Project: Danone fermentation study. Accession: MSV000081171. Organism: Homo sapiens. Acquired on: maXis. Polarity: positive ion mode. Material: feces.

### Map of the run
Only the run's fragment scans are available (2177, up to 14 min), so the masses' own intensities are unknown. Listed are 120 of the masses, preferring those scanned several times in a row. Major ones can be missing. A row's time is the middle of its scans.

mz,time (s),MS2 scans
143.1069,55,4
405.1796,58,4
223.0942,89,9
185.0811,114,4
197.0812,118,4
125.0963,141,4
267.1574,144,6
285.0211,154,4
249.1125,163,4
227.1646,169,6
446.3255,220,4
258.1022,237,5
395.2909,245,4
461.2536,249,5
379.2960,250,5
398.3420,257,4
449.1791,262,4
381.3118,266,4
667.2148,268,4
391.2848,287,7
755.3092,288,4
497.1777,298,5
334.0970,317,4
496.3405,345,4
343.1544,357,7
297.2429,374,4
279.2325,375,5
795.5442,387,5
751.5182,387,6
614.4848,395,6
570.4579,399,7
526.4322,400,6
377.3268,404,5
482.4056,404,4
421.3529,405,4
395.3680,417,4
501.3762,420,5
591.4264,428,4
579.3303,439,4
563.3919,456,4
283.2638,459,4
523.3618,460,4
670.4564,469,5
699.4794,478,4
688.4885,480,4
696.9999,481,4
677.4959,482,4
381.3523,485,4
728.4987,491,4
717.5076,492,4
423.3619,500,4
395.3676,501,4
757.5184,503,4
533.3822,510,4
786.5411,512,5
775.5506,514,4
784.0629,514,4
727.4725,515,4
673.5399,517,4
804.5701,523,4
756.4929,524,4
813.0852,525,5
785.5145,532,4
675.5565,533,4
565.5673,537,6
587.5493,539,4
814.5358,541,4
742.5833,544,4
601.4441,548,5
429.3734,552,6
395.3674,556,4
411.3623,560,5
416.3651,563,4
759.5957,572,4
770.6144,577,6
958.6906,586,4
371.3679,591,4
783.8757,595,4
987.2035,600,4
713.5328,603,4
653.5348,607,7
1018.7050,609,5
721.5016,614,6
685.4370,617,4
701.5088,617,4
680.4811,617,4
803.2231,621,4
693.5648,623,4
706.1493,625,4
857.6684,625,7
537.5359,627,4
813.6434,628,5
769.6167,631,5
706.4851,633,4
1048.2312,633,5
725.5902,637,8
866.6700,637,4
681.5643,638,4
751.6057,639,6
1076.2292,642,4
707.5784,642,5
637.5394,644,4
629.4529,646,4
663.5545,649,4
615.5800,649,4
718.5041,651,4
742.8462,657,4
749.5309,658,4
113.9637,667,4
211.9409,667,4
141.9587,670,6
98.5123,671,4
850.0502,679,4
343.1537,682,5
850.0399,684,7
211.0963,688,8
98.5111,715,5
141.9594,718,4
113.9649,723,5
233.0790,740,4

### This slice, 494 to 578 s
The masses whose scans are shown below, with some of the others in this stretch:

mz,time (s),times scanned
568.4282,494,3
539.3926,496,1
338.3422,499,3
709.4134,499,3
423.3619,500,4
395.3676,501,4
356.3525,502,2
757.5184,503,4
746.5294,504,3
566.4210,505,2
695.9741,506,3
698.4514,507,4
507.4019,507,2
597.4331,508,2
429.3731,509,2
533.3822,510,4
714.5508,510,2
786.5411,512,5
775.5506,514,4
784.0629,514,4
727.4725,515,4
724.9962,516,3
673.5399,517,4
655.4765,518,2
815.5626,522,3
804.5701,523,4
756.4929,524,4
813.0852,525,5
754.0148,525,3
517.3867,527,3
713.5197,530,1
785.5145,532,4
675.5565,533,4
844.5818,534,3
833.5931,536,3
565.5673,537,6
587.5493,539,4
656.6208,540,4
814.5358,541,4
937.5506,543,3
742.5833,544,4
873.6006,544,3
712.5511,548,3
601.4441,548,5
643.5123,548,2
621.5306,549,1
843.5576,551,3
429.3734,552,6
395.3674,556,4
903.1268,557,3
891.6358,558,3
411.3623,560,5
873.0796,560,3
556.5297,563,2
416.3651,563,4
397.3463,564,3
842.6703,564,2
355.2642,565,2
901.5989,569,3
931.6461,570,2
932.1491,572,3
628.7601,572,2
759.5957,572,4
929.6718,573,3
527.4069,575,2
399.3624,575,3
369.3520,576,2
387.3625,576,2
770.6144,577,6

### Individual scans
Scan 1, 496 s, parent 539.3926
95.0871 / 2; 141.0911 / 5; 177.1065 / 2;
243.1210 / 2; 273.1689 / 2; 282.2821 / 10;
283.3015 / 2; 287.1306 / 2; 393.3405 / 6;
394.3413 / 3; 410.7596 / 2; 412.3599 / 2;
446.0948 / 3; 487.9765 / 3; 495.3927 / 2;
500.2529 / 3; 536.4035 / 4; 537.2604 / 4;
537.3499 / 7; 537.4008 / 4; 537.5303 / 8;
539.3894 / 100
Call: Low-mass fragments fit 141.0911 C8H13O2+.

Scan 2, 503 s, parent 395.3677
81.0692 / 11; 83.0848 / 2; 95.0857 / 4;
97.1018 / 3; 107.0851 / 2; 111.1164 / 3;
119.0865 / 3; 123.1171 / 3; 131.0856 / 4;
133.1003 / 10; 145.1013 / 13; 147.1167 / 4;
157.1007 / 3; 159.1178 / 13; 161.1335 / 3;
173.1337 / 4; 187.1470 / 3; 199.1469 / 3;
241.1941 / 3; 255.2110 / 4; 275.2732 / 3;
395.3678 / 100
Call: Assigned product ions: 159.1178 C12H15+, 147.1167 C11H15+, 145.1013 C11H13+, 81.0692 C6H9+. Best ion formula, uncertain: C29H47+.
Structure candidates, most likely first: Ikshusterol, CCC(CCC(C)C1CCC2C3C(O)C=C4CC(O)CCC4(C)C3CCC12C)C(C)C as [M+H-2H2O]+, p=19%; Stigmast-4-ene-3,6-diol, CCC(CCC(C)C1CCC2C3CC(O)C4=CC(O)CCC4(C)C3CCC12C)C(C)C as [M+H-2H2O]+, p=4%; CCC(CCC(C)C1CCC2C3C=CC4=CC=CCC4(C)C3CCC12C)C(C)C as [M+H]+, p=4%; other, p=73%

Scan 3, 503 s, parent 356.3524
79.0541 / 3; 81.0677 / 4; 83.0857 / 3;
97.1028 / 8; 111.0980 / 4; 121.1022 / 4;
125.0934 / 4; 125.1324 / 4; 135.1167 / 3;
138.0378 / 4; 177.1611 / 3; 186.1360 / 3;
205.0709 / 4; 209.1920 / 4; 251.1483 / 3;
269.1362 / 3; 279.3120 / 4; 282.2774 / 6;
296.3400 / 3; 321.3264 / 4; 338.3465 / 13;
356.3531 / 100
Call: Assigned product ions: 125.1324 C9H17+, 121.1022 C9H13+. Best ion formula, uncertain: C22H46NO2+.

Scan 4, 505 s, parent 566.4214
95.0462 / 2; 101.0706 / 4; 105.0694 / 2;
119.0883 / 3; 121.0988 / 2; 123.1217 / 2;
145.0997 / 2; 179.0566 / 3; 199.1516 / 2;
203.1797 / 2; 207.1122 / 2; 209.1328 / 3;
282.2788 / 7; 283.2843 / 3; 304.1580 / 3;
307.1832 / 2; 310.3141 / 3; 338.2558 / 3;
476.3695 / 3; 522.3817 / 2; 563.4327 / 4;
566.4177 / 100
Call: Low-mass fragments fit 105.0694 C8H9+, 101.0706 C4H9N2O+.

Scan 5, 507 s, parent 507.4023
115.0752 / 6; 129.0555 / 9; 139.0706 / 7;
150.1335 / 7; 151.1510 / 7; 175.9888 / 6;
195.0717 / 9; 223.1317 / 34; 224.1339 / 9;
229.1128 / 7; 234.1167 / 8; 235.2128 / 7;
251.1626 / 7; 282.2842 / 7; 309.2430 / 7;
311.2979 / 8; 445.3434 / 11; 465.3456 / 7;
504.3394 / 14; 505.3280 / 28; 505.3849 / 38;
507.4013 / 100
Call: Best ion formula, uncertain: C29H56NaO5+. This scan alone may not settle the call.

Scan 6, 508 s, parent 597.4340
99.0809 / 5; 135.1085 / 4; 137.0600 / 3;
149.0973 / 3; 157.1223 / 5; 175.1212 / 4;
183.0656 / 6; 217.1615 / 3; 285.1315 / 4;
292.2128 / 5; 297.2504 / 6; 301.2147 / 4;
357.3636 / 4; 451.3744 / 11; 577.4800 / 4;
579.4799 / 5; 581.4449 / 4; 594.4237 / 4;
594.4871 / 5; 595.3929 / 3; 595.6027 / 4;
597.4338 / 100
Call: Low-mass fragments fit 157.1223 C9H17O2+, 99.0809 C6H11O+.

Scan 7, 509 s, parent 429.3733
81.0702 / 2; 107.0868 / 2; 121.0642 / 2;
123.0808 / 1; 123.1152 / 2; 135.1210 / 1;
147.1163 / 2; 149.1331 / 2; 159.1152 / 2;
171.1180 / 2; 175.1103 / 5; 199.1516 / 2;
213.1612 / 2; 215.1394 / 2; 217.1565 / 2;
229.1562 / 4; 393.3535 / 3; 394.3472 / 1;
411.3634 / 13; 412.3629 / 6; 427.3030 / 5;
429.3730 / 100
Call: Precursor loses H2O to 411.3634, 2 H2O to 393.3535. Fragment formulas: 411.3634 C29H47O+, 393.3535 C29H45+, 147.1163 C11H15+. Ion formula C29H49O2+; adduct and structure open.

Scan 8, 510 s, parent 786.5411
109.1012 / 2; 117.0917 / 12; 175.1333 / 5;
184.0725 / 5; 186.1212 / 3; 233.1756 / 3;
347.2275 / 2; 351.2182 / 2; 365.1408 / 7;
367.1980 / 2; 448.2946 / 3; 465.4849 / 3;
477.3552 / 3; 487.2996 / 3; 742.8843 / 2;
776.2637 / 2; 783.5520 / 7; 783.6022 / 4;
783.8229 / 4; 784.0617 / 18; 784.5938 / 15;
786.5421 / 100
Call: Best ion formula, uncertain: C46H77NO7P+. This scan alone may not settle the call.

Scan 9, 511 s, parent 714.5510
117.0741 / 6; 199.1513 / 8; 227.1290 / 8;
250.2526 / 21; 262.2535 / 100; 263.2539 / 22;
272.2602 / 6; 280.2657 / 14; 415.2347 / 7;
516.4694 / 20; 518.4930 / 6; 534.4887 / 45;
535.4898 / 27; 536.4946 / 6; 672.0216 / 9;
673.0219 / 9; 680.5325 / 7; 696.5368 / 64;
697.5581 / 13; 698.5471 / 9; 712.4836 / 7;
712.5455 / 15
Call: Precursor loses C6H12O6 to 534.4887. Tentatively the lipid HexCer 34:2;O3 (C40H75NO9, [M+H]+). This scan alone may not settle the call.

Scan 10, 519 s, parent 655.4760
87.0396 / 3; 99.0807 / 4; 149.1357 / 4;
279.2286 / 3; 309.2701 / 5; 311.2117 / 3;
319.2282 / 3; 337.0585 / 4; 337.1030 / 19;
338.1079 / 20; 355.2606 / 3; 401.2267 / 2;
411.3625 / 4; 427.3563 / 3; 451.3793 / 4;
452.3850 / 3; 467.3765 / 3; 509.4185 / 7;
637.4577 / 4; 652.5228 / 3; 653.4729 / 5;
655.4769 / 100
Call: Precursor loses C6H10O4 to 509.4185. Low-mass fragments fit 99.0807 C6H11O+.

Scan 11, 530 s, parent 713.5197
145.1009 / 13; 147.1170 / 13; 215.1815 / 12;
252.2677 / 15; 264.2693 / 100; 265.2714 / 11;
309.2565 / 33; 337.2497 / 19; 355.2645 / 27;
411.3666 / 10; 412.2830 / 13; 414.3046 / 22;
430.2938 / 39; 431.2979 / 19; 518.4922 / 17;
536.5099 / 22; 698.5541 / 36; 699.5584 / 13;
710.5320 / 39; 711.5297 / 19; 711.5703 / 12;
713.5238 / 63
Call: Low-mass fragments fit 147.1170 C11H15+, 145.1009 C11H13+.

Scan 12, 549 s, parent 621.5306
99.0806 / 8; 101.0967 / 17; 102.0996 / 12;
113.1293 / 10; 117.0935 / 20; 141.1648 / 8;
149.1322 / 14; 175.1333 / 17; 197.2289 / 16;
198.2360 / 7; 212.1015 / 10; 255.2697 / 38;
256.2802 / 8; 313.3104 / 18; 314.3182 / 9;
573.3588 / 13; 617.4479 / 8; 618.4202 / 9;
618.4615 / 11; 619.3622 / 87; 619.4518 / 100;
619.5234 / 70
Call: Low-mass fragments fit 149.1322 C11H17+, 101.0967 C6H13O+, 99.0806 C6H11O+.

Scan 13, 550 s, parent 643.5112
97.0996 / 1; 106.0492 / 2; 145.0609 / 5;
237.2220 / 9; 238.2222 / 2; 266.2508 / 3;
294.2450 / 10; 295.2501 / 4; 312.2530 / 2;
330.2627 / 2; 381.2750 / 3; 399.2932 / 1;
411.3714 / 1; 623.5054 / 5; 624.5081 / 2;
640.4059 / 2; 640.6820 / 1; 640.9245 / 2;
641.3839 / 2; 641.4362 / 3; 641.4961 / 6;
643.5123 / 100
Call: Precursor loses HF to 623.5054. Low-mass fragments fit 145.0609 C5H9N2O3+.

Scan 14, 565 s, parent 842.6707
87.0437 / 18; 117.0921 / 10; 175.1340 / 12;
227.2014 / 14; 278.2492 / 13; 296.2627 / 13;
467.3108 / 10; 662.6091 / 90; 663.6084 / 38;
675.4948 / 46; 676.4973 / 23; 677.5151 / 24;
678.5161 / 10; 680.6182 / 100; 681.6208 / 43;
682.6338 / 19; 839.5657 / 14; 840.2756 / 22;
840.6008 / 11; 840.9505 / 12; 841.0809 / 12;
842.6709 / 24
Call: Precursor loses C6H10O5 to 680.6182, C6H12O6 to 662.6091. Assigned product ions: 682.6338 C42H84NO5+, 680.6182 C42H82NO5+, 663.6084 C46H79O2+, 662.6091 C42H80NO4+, 227.2014 C14H27O2+, 87.0437 C4H7O2+. Ion C48H92NO10+, likely [M+H]+ of C48H91NO10; structure open.

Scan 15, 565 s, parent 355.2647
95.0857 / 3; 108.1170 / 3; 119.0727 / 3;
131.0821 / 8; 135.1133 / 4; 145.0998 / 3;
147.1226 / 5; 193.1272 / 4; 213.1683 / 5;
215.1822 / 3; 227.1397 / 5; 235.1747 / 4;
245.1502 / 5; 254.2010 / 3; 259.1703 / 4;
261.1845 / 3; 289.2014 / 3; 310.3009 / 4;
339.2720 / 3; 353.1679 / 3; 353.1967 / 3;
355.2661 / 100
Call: Low-mass fragments fit 135.1133 C5H15N2O2+, 131.0821 C5H11N2O2+, 95.0857 C7H11+.

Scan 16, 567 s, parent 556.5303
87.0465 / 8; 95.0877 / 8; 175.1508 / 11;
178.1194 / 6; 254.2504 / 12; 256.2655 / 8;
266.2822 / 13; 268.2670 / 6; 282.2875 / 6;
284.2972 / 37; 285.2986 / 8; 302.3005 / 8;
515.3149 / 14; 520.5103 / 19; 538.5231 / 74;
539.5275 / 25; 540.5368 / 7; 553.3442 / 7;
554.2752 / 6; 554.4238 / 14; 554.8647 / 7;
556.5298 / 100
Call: Precursor loses 2 H2O to 520.5103. Ion formula C34H70NO4+; adduct and structure open.

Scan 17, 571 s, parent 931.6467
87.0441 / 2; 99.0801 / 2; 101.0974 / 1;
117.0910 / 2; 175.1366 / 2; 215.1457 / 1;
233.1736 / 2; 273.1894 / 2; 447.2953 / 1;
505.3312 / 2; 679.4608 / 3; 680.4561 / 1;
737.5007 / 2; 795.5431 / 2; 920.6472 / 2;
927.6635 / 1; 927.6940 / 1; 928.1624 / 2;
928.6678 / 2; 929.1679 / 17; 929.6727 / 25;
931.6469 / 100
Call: Low-mass fragments fit 117.0910 C6H13O2+, 87.0441 C4H7O2+.

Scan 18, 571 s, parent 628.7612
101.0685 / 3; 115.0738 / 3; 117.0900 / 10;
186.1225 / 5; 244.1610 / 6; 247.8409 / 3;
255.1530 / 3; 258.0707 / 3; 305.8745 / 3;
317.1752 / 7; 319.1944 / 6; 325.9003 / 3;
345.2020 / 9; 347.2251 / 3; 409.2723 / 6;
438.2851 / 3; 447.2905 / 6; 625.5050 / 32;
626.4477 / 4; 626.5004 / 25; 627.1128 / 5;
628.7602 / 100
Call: Reads as inorganic or metal-containing ion. This scan alone may not settle the call.

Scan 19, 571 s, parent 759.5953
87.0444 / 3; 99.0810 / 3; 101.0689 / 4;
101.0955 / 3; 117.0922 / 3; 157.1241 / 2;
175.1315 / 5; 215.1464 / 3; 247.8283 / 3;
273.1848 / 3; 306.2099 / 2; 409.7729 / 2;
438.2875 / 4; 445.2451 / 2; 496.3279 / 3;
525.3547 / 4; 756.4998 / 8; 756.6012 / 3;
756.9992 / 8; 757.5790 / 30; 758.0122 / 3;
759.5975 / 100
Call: Low-mass fragments fit 99.0810 C6H11O+, 87.0444 C4H7O2+.

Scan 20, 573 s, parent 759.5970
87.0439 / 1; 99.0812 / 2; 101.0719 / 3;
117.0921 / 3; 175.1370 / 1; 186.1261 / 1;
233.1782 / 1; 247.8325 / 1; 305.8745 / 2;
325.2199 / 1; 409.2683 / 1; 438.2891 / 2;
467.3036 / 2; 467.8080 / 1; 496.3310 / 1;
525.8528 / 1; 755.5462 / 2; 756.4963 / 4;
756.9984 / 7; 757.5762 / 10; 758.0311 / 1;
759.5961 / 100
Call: Low-mass fragments fit 99.0812 C6H11O+, 87.0439 C4H7O2+.

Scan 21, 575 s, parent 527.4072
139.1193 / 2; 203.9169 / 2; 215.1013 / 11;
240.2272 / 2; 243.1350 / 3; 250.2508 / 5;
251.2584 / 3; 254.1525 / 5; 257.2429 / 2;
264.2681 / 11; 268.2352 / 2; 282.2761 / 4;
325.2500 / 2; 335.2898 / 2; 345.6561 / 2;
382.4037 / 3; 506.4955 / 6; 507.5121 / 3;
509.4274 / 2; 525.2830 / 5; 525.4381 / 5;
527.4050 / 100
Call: Unassigned.

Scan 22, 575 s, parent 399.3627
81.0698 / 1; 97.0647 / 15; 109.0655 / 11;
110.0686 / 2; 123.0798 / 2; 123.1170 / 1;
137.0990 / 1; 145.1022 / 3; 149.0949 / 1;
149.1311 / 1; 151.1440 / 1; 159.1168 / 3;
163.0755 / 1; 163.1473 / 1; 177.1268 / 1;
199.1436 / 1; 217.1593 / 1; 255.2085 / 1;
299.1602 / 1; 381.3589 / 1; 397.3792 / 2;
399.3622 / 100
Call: Ion C28H47O+, likely [M+H]+ of C28H46O; structure open. This scan alone may not settle the call.
Structure candidates for C28H46O [M+H]+, most likely first: CCC(C)CCCC(C)C1CCC2C3CCC4=CC(=O)CCC4(C)C3CCC12C, p=20%; campest-4-en-3-one, CC(C)C(C)CCC(C)C1CCC2C3CCC4=CC(=O)CCC4(C)C3CCC12C, p=12%; CC(C)CCCC(C)C1CCC2C3C(C)CC4=CC(=O)CCC4(C)C3CCC12C, p=6%; CCC(CCCC(C)C)C1CCC2C3CCC4=CC(=O)CCC4(C)C3CCC12C, p=3%; other, p=59%

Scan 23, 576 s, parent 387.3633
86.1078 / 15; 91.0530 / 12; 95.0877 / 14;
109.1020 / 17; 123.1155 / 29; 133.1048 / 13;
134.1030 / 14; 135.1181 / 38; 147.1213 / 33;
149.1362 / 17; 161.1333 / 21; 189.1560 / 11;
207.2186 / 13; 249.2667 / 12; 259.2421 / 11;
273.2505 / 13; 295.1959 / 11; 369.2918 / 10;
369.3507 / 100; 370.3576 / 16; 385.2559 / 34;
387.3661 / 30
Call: Ion formula C27H47O+; adduct and structure open.

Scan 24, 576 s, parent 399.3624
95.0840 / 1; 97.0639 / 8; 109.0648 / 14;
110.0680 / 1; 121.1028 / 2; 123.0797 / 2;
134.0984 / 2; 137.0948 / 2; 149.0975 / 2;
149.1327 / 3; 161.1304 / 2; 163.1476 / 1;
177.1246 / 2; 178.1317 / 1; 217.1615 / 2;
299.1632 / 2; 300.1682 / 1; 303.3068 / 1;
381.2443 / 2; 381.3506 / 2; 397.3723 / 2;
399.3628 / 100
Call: Assigned ions: 163.1476 C12H19+, 149.1327 C11H17+, 109.0648 C7H9O+. Ion C28H47O+, likely [M+H]+ of C28H46O; structure open.

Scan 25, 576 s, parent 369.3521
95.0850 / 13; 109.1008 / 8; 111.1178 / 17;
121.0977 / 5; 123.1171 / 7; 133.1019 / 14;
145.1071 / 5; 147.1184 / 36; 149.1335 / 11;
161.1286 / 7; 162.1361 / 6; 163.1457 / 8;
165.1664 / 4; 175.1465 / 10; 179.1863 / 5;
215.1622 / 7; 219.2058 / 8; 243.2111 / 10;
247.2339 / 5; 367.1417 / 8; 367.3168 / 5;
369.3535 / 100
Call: Fragments: 149.1335 C11H17+, 133.1019 C10H13+, 111.1178 C8H15+, 95.0850 C7H11+. Ion formula C27H45+; adduct and structure open.

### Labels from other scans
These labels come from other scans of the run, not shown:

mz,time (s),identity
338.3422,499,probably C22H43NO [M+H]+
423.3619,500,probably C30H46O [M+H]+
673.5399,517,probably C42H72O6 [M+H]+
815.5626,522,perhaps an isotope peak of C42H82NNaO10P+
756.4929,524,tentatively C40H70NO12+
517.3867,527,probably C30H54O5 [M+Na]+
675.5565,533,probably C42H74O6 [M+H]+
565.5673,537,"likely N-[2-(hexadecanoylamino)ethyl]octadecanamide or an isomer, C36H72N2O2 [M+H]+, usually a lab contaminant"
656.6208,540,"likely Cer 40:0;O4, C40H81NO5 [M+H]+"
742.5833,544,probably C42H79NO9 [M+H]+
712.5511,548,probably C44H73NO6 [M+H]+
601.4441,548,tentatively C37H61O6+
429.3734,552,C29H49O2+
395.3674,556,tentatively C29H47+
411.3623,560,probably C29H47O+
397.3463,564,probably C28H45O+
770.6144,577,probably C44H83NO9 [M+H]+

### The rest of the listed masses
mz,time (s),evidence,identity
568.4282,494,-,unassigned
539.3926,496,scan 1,unassigned
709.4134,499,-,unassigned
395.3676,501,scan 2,tentatively C29H47+
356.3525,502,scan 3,tentatively C22H46NO2+
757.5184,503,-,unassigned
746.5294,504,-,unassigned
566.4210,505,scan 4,unassigned
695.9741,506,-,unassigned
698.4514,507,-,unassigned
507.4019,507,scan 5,tentatively C29H56NaO5+
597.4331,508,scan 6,unassigned
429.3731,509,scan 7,probably C29H49O2+
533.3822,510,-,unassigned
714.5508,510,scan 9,"tentatively HexCer 34:2;O3, C40H75NO9 [M+H]+"
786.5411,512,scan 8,tentatively C46H77NO7P+
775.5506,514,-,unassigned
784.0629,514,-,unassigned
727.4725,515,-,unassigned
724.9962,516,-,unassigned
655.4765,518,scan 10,unassigned
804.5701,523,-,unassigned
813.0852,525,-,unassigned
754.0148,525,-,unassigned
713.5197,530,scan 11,unassigned
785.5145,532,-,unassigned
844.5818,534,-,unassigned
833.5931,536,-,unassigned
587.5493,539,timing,"probably [M+Na]+ of the molecule that gives 565.5673 (likely N-[2-(hexadecanoylamino)ethyl]octadecanamide or an isomer), usually a lab contaminant"
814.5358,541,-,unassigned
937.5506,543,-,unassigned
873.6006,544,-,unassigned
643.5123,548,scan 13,unassigned
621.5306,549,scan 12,unassigned
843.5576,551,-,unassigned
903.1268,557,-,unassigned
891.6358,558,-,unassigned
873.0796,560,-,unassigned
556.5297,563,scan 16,probably C34H70NO4+
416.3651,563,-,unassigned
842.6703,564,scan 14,probably C48H91NO10 [M+H]+
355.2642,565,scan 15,unassigned
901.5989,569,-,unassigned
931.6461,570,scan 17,unassigned
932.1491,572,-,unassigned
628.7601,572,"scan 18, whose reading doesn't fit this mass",unassigned
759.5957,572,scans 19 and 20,unassigned
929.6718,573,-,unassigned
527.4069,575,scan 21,unassigned
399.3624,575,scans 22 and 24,probably C28H46O [M+H]+
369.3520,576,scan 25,probably C27H45+
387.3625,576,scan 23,probably C27H47O+

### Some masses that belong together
- At 537 s, 2 masses probably come from one molecule, likely N-[2-(hexadecanoylamino)ethyl]octadecanamide or an isomer (C36H72N2O2), usually a lab contaminant: 565.5673 [M+H]+ and 587.5493 [M+Na]+.